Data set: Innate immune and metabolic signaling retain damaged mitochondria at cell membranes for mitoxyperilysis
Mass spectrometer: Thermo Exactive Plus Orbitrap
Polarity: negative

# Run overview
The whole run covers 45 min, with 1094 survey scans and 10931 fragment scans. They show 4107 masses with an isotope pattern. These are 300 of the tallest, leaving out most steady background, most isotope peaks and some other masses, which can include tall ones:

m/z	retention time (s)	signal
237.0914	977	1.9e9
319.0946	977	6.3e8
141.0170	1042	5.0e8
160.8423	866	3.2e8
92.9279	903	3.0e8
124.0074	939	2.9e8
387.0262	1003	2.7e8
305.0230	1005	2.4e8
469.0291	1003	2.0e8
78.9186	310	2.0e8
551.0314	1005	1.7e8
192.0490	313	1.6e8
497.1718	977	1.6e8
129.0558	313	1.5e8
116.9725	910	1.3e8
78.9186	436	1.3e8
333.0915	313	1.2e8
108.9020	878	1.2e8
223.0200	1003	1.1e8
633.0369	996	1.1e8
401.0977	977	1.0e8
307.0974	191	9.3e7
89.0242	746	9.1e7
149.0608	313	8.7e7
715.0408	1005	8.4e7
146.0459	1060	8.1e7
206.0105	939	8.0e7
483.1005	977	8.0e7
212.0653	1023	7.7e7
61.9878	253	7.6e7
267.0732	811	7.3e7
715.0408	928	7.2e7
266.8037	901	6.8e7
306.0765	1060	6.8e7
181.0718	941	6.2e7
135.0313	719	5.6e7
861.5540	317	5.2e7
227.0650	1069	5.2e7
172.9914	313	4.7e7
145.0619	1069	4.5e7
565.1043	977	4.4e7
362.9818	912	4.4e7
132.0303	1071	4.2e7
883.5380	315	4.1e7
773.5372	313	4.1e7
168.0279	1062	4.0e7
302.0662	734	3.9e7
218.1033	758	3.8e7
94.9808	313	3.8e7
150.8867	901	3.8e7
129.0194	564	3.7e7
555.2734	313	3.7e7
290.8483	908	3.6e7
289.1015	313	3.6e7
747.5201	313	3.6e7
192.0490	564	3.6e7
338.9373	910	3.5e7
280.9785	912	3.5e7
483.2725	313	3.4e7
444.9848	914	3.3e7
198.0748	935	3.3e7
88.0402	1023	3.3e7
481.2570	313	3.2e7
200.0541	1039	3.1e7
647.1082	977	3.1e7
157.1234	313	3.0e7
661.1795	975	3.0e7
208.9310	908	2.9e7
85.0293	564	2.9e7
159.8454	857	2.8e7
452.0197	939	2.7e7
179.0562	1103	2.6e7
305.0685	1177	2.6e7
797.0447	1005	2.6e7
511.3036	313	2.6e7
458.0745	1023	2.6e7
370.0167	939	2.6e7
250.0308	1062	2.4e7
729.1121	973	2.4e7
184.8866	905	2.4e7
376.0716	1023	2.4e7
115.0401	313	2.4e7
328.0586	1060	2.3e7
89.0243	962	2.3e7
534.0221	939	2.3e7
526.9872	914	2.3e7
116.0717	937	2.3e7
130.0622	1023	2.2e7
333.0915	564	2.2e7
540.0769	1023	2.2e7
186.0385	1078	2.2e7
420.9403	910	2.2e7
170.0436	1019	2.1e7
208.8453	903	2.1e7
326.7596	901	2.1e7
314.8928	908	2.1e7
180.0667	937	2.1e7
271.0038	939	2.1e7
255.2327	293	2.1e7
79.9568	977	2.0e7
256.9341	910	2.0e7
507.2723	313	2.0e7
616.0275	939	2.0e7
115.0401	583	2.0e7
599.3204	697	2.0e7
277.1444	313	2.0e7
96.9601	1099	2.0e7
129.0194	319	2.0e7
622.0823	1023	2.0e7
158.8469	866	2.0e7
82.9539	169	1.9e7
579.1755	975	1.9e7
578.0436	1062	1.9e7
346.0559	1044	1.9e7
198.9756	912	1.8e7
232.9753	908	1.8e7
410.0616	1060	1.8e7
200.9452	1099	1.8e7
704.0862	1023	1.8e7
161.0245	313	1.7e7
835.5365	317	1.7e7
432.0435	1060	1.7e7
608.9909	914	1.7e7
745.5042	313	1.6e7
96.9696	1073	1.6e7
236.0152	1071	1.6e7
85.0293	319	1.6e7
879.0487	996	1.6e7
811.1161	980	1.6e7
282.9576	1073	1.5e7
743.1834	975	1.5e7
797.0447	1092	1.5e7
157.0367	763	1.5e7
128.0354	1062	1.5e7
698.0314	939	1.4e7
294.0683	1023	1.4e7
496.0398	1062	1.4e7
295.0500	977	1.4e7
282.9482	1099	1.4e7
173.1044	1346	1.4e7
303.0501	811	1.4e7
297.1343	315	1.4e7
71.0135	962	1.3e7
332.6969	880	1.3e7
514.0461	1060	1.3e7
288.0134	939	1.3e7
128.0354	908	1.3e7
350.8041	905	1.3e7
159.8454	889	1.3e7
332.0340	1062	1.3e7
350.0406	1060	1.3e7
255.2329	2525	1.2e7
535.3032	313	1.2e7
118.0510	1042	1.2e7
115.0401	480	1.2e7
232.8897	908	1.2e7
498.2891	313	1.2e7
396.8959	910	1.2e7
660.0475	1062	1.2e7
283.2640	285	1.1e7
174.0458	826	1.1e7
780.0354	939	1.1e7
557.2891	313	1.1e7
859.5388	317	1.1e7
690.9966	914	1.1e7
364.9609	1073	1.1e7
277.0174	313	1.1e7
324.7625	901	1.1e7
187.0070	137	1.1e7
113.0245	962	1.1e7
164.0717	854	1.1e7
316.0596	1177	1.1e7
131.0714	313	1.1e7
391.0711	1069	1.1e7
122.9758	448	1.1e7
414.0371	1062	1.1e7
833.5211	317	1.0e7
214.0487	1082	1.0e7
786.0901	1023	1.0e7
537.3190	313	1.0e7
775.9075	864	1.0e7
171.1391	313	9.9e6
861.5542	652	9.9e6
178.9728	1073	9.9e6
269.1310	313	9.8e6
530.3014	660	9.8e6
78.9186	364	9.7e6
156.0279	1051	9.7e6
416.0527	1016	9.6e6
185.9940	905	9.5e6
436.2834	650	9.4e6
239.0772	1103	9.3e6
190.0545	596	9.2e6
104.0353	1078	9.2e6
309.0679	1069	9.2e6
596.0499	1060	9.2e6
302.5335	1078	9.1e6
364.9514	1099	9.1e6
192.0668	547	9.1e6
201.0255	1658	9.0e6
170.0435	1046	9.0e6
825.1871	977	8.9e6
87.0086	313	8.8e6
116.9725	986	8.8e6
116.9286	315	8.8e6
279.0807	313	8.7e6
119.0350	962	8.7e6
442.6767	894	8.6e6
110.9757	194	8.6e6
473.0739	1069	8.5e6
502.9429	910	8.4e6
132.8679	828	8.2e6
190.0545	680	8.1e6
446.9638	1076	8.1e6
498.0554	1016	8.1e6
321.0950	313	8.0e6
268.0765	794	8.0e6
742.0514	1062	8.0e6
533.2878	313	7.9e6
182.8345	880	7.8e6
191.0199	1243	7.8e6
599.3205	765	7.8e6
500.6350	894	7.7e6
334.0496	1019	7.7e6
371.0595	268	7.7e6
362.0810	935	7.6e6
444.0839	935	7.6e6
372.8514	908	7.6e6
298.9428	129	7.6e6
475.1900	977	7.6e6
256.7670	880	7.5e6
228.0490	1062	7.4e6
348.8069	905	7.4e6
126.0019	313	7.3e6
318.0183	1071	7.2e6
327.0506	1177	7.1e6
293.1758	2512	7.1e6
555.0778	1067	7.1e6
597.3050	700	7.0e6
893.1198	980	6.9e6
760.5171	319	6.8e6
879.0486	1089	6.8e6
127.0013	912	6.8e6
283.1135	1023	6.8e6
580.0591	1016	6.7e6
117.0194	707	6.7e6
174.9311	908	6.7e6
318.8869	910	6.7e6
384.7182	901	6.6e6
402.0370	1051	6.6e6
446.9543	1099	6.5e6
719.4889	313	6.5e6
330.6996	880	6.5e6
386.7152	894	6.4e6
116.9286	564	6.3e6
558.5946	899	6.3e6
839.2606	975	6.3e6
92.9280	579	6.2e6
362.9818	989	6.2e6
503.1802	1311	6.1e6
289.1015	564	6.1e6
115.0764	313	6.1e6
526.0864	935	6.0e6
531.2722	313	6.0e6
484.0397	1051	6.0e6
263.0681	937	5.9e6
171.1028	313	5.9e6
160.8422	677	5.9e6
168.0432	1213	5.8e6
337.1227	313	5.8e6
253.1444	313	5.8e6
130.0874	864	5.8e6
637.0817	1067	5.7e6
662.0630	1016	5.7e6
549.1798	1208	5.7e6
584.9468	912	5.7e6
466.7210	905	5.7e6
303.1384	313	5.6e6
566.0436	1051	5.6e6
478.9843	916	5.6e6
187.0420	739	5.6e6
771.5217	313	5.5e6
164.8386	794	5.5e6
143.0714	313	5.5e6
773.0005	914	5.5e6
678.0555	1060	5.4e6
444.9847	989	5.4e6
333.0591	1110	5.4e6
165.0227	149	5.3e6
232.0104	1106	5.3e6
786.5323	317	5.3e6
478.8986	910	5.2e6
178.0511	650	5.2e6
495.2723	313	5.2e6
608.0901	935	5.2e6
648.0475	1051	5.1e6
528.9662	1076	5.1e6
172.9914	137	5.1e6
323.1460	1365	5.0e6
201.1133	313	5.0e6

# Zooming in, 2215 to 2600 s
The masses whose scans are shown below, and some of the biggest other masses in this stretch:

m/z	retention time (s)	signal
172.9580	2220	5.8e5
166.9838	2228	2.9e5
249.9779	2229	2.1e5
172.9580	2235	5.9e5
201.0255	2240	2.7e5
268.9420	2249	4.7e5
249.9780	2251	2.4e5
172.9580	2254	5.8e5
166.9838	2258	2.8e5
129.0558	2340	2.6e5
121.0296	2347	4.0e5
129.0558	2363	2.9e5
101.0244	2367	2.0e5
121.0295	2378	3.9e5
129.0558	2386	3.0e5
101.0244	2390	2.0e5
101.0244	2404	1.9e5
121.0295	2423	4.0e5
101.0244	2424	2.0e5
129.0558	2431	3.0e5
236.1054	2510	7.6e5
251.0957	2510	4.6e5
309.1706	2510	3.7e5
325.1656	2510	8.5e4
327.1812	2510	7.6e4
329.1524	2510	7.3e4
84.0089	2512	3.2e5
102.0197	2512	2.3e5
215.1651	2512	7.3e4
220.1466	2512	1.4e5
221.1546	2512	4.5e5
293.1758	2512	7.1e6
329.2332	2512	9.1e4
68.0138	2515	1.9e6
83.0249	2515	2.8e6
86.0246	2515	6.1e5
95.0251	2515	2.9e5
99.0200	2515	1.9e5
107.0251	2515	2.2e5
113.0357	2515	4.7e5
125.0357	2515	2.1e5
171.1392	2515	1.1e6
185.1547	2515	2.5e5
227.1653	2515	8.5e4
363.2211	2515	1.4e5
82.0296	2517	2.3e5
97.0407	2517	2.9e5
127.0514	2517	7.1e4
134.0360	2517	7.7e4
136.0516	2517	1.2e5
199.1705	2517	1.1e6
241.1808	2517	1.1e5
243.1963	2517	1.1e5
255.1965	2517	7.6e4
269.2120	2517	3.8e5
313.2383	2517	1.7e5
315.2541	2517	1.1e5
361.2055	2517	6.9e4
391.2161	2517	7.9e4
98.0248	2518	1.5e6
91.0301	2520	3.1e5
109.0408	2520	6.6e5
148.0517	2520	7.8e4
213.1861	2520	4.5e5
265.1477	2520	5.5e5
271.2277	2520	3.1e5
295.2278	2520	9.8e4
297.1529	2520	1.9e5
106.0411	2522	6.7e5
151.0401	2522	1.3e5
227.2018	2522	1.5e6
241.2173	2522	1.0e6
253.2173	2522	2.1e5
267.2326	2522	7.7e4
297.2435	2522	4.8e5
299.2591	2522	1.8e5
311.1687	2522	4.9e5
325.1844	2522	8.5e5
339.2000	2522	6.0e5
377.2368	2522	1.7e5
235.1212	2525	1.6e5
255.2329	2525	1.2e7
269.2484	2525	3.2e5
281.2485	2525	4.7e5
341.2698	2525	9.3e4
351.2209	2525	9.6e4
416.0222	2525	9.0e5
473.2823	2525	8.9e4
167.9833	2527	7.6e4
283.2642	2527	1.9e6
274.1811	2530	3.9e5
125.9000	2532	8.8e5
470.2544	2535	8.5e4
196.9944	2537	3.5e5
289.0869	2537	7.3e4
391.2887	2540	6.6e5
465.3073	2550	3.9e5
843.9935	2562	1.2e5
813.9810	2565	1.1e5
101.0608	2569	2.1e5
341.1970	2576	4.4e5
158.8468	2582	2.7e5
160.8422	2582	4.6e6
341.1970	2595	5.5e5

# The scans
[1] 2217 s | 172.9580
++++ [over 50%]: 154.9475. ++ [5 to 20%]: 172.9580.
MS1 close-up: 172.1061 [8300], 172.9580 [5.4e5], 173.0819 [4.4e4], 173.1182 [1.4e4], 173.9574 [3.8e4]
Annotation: Likely inorganic or metal-containing ion.

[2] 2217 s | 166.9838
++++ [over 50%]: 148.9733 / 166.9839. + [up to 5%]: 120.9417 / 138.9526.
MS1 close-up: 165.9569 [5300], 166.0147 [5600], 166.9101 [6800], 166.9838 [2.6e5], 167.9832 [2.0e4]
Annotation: Probably not a sample metabolite as such: iron adduct ion, FeC3H11O2S-.

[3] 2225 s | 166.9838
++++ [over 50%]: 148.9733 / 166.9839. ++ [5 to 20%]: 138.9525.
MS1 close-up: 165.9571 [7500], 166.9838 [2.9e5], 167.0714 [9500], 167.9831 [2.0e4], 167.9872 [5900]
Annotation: Probably not a sample metabolite as such: iron adduct ion, FeC3H11O2S-. This scan alone may not settle the call.

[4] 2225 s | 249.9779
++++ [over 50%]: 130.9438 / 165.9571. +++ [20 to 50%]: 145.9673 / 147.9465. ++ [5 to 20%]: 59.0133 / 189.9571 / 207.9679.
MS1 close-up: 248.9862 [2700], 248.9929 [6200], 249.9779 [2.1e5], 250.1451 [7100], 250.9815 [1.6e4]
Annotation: Likely inorganic or metal-containing ion.

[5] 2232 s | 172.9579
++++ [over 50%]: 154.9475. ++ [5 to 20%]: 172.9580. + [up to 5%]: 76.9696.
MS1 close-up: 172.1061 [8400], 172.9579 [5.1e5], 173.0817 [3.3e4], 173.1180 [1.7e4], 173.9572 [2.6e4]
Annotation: Likely inorganic or metal-containing ion.

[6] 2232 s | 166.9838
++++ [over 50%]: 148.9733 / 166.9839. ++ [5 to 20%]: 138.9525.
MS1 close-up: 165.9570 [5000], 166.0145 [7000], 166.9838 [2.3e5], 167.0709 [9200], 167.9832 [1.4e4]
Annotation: Probably not a sample metabolite as such: iron adduct ion, FeC3H11O2S-. This scan alone may not settle the call.

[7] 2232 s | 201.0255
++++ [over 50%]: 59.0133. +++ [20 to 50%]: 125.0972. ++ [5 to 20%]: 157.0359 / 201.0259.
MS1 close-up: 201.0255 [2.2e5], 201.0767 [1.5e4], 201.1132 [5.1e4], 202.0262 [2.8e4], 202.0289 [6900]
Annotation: Precursor loses CO2 to 157.0359. No confident formula. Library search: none.

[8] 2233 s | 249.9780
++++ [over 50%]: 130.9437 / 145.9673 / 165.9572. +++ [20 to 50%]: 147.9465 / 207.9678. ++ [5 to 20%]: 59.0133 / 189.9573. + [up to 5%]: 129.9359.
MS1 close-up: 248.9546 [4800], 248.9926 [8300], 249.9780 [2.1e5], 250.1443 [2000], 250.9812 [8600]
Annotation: Likely inorganic or metal-containing ion.

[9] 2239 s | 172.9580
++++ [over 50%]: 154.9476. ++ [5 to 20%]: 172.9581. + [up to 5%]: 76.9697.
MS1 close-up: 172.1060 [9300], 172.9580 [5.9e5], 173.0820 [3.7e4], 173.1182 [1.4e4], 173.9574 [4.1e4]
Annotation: Likely inorganic or metal-containing ion.

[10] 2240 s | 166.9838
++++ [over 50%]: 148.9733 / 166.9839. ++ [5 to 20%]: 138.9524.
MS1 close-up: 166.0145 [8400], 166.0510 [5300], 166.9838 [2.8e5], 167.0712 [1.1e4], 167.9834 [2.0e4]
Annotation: Probably not a sample metabolite as such: iron adduct ion, FeC3H11O2S-. This scan alone may not settle the call.

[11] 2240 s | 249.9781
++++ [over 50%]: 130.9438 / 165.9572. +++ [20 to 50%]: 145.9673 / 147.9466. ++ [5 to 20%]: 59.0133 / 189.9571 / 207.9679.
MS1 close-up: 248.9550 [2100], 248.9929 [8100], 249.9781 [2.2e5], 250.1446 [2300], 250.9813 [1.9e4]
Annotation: Likely inorganic or metal-containing ion.

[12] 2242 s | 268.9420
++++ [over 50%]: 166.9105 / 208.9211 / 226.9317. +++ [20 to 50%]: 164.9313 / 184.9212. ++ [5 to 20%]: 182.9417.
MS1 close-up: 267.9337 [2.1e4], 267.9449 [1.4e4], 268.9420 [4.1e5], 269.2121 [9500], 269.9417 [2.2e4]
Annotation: Likely inorganic or metal-containing ion.

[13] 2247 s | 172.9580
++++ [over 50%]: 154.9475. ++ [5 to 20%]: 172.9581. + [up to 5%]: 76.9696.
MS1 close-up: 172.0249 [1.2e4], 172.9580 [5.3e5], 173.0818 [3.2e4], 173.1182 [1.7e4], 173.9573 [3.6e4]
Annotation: Likely inorganic or metal-containing ion.

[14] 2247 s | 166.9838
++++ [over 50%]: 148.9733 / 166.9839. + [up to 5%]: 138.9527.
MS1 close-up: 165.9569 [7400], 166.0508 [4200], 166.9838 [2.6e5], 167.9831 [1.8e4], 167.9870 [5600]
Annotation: Probably not a sample metabolite as such: iron adduct ion, FeC3H11O2S-. This scan alone may not settle the call.

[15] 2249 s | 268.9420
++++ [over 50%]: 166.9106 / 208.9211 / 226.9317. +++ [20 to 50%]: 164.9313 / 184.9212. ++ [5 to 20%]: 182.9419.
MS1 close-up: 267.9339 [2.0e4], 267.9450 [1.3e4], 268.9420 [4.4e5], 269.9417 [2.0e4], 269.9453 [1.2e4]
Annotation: Likely inorganic or metal-containing ion.

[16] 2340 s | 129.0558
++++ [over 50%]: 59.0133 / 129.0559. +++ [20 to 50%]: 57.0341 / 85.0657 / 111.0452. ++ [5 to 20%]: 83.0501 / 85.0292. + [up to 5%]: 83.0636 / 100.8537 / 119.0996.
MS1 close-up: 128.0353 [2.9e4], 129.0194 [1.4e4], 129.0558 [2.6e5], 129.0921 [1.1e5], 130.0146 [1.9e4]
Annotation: Composition C6H9O3-; not identified further.
Peak assignments: 57.0341 C3H5O- loss of C3H4O2; 59.0133 C2H3O2- loss of C4H6O; 83.0501 C5H7O- loss of CH2O2; 85.0292 C4H5O2- loss of C2H4O; 85.0657 C5H9O- loss of CO2; 111.0452 C6H7O2- loss of H2O; 129.0559 precursor

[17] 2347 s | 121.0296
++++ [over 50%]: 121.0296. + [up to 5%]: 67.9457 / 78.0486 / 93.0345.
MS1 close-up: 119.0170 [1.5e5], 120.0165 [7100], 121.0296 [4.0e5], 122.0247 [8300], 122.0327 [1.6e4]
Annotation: Composition C7H5O2-; not identified further.
Peak assignments: 93.0345 C6H5O- loss of CO; 121.0296 precursor

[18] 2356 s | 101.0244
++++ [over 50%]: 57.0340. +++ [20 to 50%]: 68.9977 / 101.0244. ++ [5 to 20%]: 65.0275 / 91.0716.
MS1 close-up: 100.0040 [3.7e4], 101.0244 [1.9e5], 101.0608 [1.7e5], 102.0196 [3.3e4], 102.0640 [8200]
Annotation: Composition C4H5O3-; not identified further.
Peak assignments: 57.0340 C3H5O- loss of CO2; 68.9977 C3HO2- loss of CH4O; 101.0244 precursor

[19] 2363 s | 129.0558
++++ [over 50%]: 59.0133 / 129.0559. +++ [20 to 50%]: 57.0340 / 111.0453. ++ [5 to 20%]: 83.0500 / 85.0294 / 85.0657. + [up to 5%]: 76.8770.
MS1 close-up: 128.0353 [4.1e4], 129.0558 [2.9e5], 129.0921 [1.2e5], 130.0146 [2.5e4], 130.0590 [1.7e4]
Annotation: Composition C6H9O3-; not identified further.
Peak assignments: 57.0340 C3H5O- loss of C3H4O2; 59.0133 C2H3O2- loss of C4H6O; 83.0500 C5H7O- loss of CH2O2; 85.0294 C4H5O2- loss of C2H4O; 85.0657 C5H9O- loss of CO2; 111.0453 C6H7O2- loss of H2O; 129.0559 precursor

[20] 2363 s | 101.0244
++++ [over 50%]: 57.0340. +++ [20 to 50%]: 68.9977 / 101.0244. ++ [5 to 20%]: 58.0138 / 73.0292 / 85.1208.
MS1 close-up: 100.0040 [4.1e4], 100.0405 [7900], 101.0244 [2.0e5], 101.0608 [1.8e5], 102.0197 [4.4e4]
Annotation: Composition C4H5O3-; not identified further.
Peak assignments: 57.0340 C3H5O- loss of CO2; 68.9977 C3HO2- loss of CH4O; 73.0292 C3H5O2- loss of CO; 101.0244 precursor

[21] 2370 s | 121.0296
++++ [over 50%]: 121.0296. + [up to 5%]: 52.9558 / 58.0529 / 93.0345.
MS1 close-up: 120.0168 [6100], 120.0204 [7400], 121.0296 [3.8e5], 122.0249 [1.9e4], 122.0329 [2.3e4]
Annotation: Composition C7H5O2-; not identified further.
Peak assignments: 93.0345 C6H5O- loss of CO; 121.0296 precursor

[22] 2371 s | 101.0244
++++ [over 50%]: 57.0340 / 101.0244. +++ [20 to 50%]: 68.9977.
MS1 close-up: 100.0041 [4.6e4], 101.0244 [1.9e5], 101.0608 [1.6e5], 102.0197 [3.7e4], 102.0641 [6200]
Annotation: Composition C4H5O3-; not identified further.
Peak assignments: 57.0340 C3H5O- loss of CO2; 68.9977 C3HO2- loss of CH4O; 101.0244 precursor

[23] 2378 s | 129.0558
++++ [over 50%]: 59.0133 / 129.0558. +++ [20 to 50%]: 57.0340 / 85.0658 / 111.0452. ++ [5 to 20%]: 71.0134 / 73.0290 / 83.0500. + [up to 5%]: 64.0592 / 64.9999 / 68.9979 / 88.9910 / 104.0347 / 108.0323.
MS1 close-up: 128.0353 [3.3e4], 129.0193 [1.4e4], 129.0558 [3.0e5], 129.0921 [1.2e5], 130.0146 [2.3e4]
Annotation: Composition C6H9O3-; not identified further.
Peak assignments: 57.0340 C3H5O- loss of C3H4O2; 59.0133 C2H3O2- loss of C4H6O; 68.9979 C3HO2- loss of C3H8O; 71.0134 C3H3O2- loss of C3H6O; 73.0290 C3H5O2- loss of C3H4O; 83.0500 C5H7O- loss of CH2O2; 85.0658 C5H9O- loss of CO2; 111.0452 C6H7O2- loss of H2O; 129.0558 precursor

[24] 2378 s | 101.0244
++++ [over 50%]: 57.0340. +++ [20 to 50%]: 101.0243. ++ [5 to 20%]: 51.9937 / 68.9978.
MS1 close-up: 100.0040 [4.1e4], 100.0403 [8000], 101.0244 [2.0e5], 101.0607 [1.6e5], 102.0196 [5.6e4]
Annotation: Composition C4H5O3-; not identified further.
Peak assignments: 57.0340 C3H5O- loss of CO2; 68.9978 C3HO2- loss of CH4O; 101.0243 precursor

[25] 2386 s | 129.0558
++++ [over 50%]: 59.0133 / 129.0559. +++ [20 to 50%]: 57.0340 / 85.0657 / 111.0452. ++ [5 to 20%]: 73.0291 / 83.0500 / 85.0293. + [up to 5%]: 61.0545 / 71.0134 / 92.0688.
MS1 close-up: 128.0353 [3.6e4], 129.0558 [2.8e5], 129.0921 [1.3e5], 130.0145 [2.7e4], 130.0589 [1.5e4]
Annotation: Composition C6H9O3-; not identified further.
Peak assignments: 57.0340 C3H5O- loss of C3H4O2; 59.0133 C2H3O2- loss of C4H6O; 71.0134 C3H3O2- loss of C3H6O; 73.0291 C3H5O2- loss of C3H4O; 83.0500 C5H7O- loss of CH2O2; 85.0293 C4H5O2- loss of C2H4O; 85.0657 C5H9O- loss of CO2; 111.0452 C6H7O2- loss of H2O; 129.0559 precursor

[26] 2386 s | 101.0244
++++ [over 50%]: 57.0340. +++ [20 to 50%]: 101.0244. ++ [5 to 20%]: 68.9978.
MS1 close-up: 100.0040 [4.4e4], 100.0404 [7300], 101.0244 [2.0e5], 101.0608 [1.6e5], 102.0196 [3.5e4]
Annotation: Composition C4H5O3-; not identified further.
Peak assignments: 57.0340 C3H5O- loss of CO2; 68.9978 C3HO2- loss of CH4O; 101.0244 precursor

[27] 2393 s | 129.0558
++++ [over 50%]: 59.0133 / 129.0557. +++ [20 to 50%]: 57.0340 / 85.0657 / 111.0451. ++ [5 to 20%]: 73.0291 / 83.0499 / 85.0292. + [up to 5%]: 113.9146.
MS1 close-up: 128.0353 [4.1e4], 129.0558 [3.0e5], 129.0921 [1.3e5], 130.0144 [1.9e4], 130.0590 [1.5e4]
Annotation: Composition C6H9O3-; not identified further.
Peak assignments: 57.0340 C3H5O- loss of C3H4O2; 59.0133 C2H3O2- loss of C4H6O; 73.0291 C3H5O2- loss of C3H4O; 83.0499 C5H7O- loss of CH2O2; 85.0292 C4H5O2- loss of C2H4O; 85.0657 C5H9O- loss of CO2; 111.0451 C6H7O2- loss of H2O; 129.0557 precursor

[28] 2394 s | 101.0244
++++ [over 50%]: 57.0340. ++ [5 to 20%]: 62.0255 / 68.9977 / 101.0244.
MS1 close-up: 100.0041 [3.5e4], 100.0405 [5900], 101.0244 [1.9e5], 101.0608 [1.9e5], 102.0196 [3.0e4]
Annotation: Composition C4H5O3-; not identified further.
Peak assignments: 57.0340 C3H5O- loss of CO2; 68.9977 C3HO2- loss of CH4O; 101.0244 precursor

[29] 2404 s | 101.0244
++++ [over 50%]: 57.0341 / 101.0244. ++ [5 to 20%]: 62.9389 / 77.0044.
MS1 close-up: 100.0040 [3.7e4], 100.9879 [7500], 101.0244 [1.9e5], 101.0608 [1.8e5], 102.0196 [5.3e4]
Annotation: Composition C4H5O3-; not identified further.
Peak assignments: 57.0341 C3H5O- loss of CO2; 101.0244 precursor

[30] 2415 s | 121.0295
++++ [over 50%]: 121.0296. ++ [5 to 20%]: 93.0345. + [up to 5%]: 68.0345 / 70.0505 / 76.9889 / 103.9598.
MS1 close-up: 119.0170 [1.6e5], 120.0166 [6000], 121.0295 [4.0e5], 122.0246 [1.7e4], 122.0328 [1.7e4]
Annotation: Composition C7H5O2-; not identified further.
Peak assignments: 93.0345 C6H5O- loss of CO; 121.0296 precursor

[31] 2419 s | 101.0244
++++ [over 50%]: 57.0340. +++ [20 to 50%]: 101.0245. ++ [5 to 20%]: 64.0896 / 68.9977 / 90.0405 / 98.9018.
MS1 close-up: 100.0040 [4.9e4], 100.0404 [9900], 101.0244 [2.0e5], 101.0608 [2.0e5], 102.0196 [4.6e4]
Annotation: Composition C4H5O3-; not identified further.
Peak assignments: 57.0340 C3H5O- loss of CO2; 68.9977 C3HO2- loss of CH4O; 101.0245 precursor

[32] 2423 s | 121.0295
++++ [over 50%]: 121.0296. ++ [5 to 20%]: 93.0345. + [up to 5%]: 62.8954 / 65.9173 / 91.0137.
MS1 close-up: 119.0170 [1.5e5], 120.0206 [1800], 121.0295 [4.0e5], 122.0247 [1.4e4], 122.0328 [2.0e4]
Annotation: Composition C7H5O2-; not identified further.
Peak assignments: 93.0345 C6H5O- loss of CO; 121.0296 precursor

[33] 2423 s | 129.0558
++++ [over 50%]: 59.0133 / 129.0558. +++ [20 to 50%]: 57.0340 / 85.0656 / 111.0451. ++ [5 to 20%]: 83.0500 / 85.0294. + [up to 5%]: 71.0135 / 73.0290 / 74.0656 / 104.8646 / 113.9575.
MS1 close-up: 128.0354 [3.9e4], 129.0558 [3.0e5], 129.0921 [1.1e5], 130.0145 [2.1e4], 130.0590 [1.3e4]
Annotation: Composition C6H9O3-; not identified further.
Peak assignments: 57.0340 C3H5O- loss of C3H4O2; 59.0133 C2H3O2- loss of C4H6O; 71.0135 C3H3O2- loss of C3H6O; 73.0290 C3H5O2- loss of C3H4O; 83.0500 C5H7O- loss of CH2O2; 85.0294 C4H5O2- loss of C2H4O; 85.0656 C5H9O- loss of CO2; 111.0451 C6H7O2- loss of H2O; 129.0558 precursor

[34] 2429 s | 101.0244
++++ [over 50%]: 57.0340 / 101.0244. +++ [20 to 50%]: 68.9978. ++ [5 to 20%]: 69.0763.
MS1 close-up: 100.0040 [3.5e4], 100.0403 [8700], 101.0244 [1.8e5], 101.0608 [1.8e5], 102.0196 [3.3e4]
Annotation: Composition C4H5O3-; not identified further.
Peak assignments: 57.0340 C3H5O- loss of CO2; 68.9978 C3HO2- loss of CH4O; 101.0244 precursor

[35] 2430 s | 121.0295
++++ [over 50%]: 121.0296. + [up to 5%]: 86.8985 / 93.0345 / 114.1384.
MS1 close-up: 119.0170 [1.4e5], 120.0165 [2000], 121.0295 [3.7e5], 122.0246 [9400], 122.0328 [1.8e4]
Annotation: Composition C7H5O2-; not identified further.
Peak assignments: 93.0345 C6H5O- loss of CO; 121.0296 precursor

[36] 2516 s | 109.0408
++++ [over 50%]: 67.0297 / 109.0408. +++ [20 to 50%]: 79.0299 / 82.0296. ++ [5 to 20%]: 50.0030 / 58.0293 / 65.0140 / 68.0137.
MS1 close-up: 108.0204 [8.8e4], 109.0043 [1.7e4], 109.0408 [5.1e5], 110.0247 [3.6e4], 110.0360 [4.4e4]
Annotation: C5H5N2O-; most likely C5H6N2O as [M-H]-. No structure assigned.
Peak assignments: 50.0030 C3N- loss of C2H5NO; 65.0140 C3HN2- loss of C2H4O; 67.0297 C3H3N2- loss of C2H2O; 68.0137 C3H2NO- loss of C2H3N; 79.0299 C4H3N2- loss of CH2O; 82.0296 C4H4NO- loss of HCN; 109.0408 precursor
Ranked candidates for C5H6N2O [M-H]-: N-[(Z)-2-cyanoethenyl]acetamide, CC(=O)NC=CC#N, p=0.30; N-(1-cyanoethenyl)acetamide, C=C(C#N)NC(C)=O, p=0.12; 1-Acetylimidazole, CC(=O)n1ccnc1, p=0.04; none of these, p=0.54

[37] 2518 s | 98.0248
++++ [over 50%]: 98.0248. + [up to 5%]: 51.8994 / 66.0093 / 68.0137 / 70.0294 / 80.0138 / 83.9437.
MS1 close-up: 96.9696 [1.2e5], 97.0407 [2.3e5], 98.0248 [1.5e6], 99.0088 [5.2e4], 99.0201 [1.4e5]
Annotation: C4H4NO2-; most likely C4H5NO2 as [M-H]-. No structure assigned.
Peak assignments: 68.0137 C3H2NO- loss of CH2O; 70.0294 C3H4NO- loss of CO; 80.0138 C4H2NO- loss of H2O; 98.0248 precursor
Ranked candidates for C4H5NO2 [M-H]-: 4-hydroxy-1,2-dihydropyrrol-3-one, O=C1CNC=C1O, p=0.05; 3-hydroxy-1,3-dihydropyrrol-2-one, O=C1NC=CC1O (in silico), p=0.05; none of these, p=0.90

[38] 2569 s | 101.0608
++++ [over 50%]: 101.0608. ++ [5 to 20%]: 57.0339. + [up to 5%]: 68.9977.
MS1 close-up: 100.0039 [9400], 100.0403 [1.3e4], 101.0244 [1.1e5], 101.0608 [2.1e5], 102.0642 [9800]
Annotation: C5H9O2-; most likely C5H10O2 as [M-H]-. No structure assigned.
Peak assignments: 57.0339 C3H5O- loss of C2H4O; 101.0608 precursor

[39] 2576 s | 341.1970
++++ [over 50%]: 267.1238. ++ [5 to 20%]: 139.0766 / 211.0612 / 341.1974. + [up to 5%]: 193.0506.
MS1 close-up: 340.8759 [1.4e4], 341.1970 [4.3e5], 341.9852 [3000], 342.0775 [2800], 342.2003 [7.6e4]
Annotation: C18H29O6-; most likely C18H30O6 as [M-H]-. No structure assigned.
Peak assignments: 139.0766 C8H11O2-; 211.0612 C10H11O5- loss of C8H18O; 267.1238 C14H19O5- loss of C4H10O; 341.1974 precursor
Ranked candidates for C18H30O6 [M-H]-: tributyl (Z)-prop-1-ene-1,2,3-tricarboxylate, CCCCOC(=O)C=C(CC(=O)OCCCC)C(=O)OCCCC, p=0.43; tris(2-methylpropyl) (E)-prop-1-ene-1,2,3-tricarboxylate, CC(C)COC(=O)C=C(CC(=O)OCC(C)C)C(=O)OCC(C)C, p=0.10; tributan-2-yl (Z)-prop-1-ene-1,2,3-tricarboxylate, CCC(C)OC(=O)C=C(CC(=O)OC(C)CC)C(=O)OC(C)CC, p=0.09; none of these, p=0.38

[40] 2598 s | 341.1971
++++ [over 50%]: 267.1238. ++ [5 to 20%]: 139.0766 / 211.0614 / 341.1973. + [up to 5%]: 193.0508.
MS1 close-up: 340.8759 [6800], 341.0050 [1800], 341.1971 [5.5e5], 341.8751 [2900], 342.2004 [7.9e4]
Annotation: C18H29O6-; most likely C18H30O6 as [M-H]-. No structure assigned.
Peak assignments: 139.0766 C8H11O2-; 211.0614 C10H11O5- loss of C8H18O; 267.1238 C14H19O5- loss of C4H10O; 341.1973 precursor
Ranked candidates for C18H30O6 [M-H]-: tributyl (Z)-prop-1-ene-1,2,3-tricarboxylate, CCCCOC(=O)C=C(CC(=O)OCCCC)C(=O)OCCCC, p=0.43; tris(2-methylpropyl) (E)-prop-1-ene-1,2,3-tricarboxylate, CC(C)COC(=O)C=C(CC(=O)OCC(C)C)C(=O)OCC(C)C, p=0.10; tributan-2-yl (Z)-prop-1-ene-1,2,3-tricarboxylate, CCC(C)OC(=O)C=C(CC(=O)OC(C)CC)C(=O)OC(C)CC, p=0.09; none of these, p=0.38

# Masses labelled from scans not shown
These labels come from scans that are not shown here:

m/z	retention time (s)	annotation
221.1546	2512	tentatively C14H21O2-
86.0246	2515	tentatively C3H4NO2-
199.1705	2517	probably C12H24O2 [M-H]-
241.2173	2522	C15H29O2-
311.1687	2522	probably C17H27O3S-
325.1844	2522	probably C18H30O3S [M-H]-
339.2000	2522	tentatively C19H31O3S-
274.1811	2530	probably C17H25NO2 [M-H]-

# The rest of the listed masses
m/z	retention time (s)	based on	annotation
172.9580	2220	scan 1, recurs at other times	probably an inorganic or metal-containing ion (perhaps background, or a peak's tail)
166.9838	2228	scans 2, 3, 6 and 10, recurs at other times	probably an iron adduct ion (perhaps background, or a peak's tail)
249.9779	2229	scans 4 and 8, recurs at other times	probably an inorganic or metal-containing ion (perhaps background, or a peak's tail)
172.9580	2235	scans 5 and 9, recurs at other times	probably an inorganic or metal-containing ion (perhaps background, or a peak's tail)
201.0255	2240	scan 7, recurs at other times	no label (perhaps background, or a peak's tail)
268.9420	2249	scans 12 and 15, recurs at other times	probably an inorganic or metal-containing ion (perhaps background, or a peak's tail)
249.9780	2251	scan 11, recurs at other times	probably an inorganic or metal-containing ion (perhaps background, or a peak's tail)
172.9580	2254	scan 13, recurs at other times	probably an inorganic or metal-containing ion (perhaps background, or a peak's tail)
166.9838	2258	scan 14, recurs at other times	probably an iron adduct ion (perhaps background, or a peak's tail)
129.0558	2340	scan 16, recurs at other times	C6H9O3- (perhaps background, or a peak's tail)
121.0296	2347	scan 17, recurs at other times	C7H5O2- (perhaps background, or a peak's tail)
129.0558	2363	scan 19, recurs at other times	C6H9O3- (perhaps background, or a peak's tail)
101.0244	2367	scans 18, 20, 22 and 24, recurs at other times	C4H5O3- (perhaps background, or a peak's tail)
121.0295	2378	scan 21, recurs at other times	C7H5O2- (perhaps background, or a peak's tail)
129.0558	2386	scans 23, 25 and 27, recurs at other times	C6H9O3- (perhaps background, or a peak's tail)
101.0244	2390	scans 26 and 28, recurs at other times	C4H5O3- (perhaps background, or a peak's tail)
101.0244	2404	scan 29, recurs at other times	C4H5O3- (perhaps background, or a peak's tail)
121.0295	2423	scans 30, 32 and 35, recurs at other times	C7H5O2- (perhaps background, or a peak's tail)
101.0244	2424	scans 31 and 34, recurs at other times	C4H5O3- (perhaps background, or a peak's tail)
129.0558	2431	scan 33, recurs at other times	C6H9O3- (perhaps background, or a peak's tail)
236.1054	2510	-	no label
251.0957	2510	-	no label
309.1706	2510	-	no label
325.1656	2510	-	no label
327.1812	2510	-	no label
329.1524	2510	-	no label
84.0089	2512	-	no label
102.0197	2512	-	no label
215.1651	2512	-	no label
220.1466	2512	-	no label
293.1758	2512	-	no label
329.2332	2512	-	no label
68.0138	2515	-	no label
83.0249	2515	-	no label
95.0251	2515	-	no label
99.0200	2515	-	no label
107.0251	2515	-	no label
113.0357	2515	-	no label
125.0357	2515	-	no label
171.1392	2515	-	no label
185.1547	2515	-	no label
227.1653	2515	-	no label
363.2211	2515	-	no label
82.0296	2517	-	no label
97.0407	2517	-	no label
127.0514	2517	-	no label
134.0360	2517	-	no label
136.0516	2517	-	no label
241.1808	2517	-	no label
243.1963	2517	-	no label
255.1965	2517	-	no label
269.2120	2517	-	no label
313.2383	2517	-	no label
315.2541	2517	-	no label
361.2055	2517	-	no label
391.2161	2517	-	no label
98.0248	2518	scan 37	probably C4H5NO2 [M-H]-
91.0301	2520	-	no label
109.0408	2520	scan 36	probably C5H6N2O [M-H]-
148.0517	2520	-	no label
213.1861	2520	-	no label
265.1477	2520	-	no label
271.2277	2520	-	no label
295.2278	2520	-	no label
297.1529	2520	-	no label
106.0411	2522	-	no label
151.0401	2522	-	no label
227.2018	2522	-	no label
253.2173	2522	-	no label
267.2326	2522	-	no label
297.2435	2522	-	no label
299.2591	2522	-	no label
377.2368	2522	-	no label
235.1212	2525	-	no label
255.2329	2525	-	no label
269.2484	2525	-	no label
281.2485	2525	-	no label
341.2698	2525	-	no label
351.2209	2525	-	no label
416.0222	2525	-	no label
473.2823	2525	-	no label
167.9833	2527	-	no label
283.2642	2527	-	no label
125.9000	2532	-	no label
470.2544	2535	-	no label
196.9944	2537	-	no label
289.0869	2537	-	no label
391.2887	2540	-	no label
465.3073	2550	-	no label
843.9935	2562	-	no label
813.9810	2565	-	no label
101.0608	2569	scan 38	probably C5H10O2 [M-H]-
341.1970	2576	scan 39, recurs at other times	probably C18H30O6 [M-H]- (perhaps background, or a peak's tail)
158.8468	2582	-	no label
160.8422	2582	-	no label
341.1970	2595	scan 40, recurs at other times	probably C18H30O6 [M-H]- (perhaps background, or a peak's tail)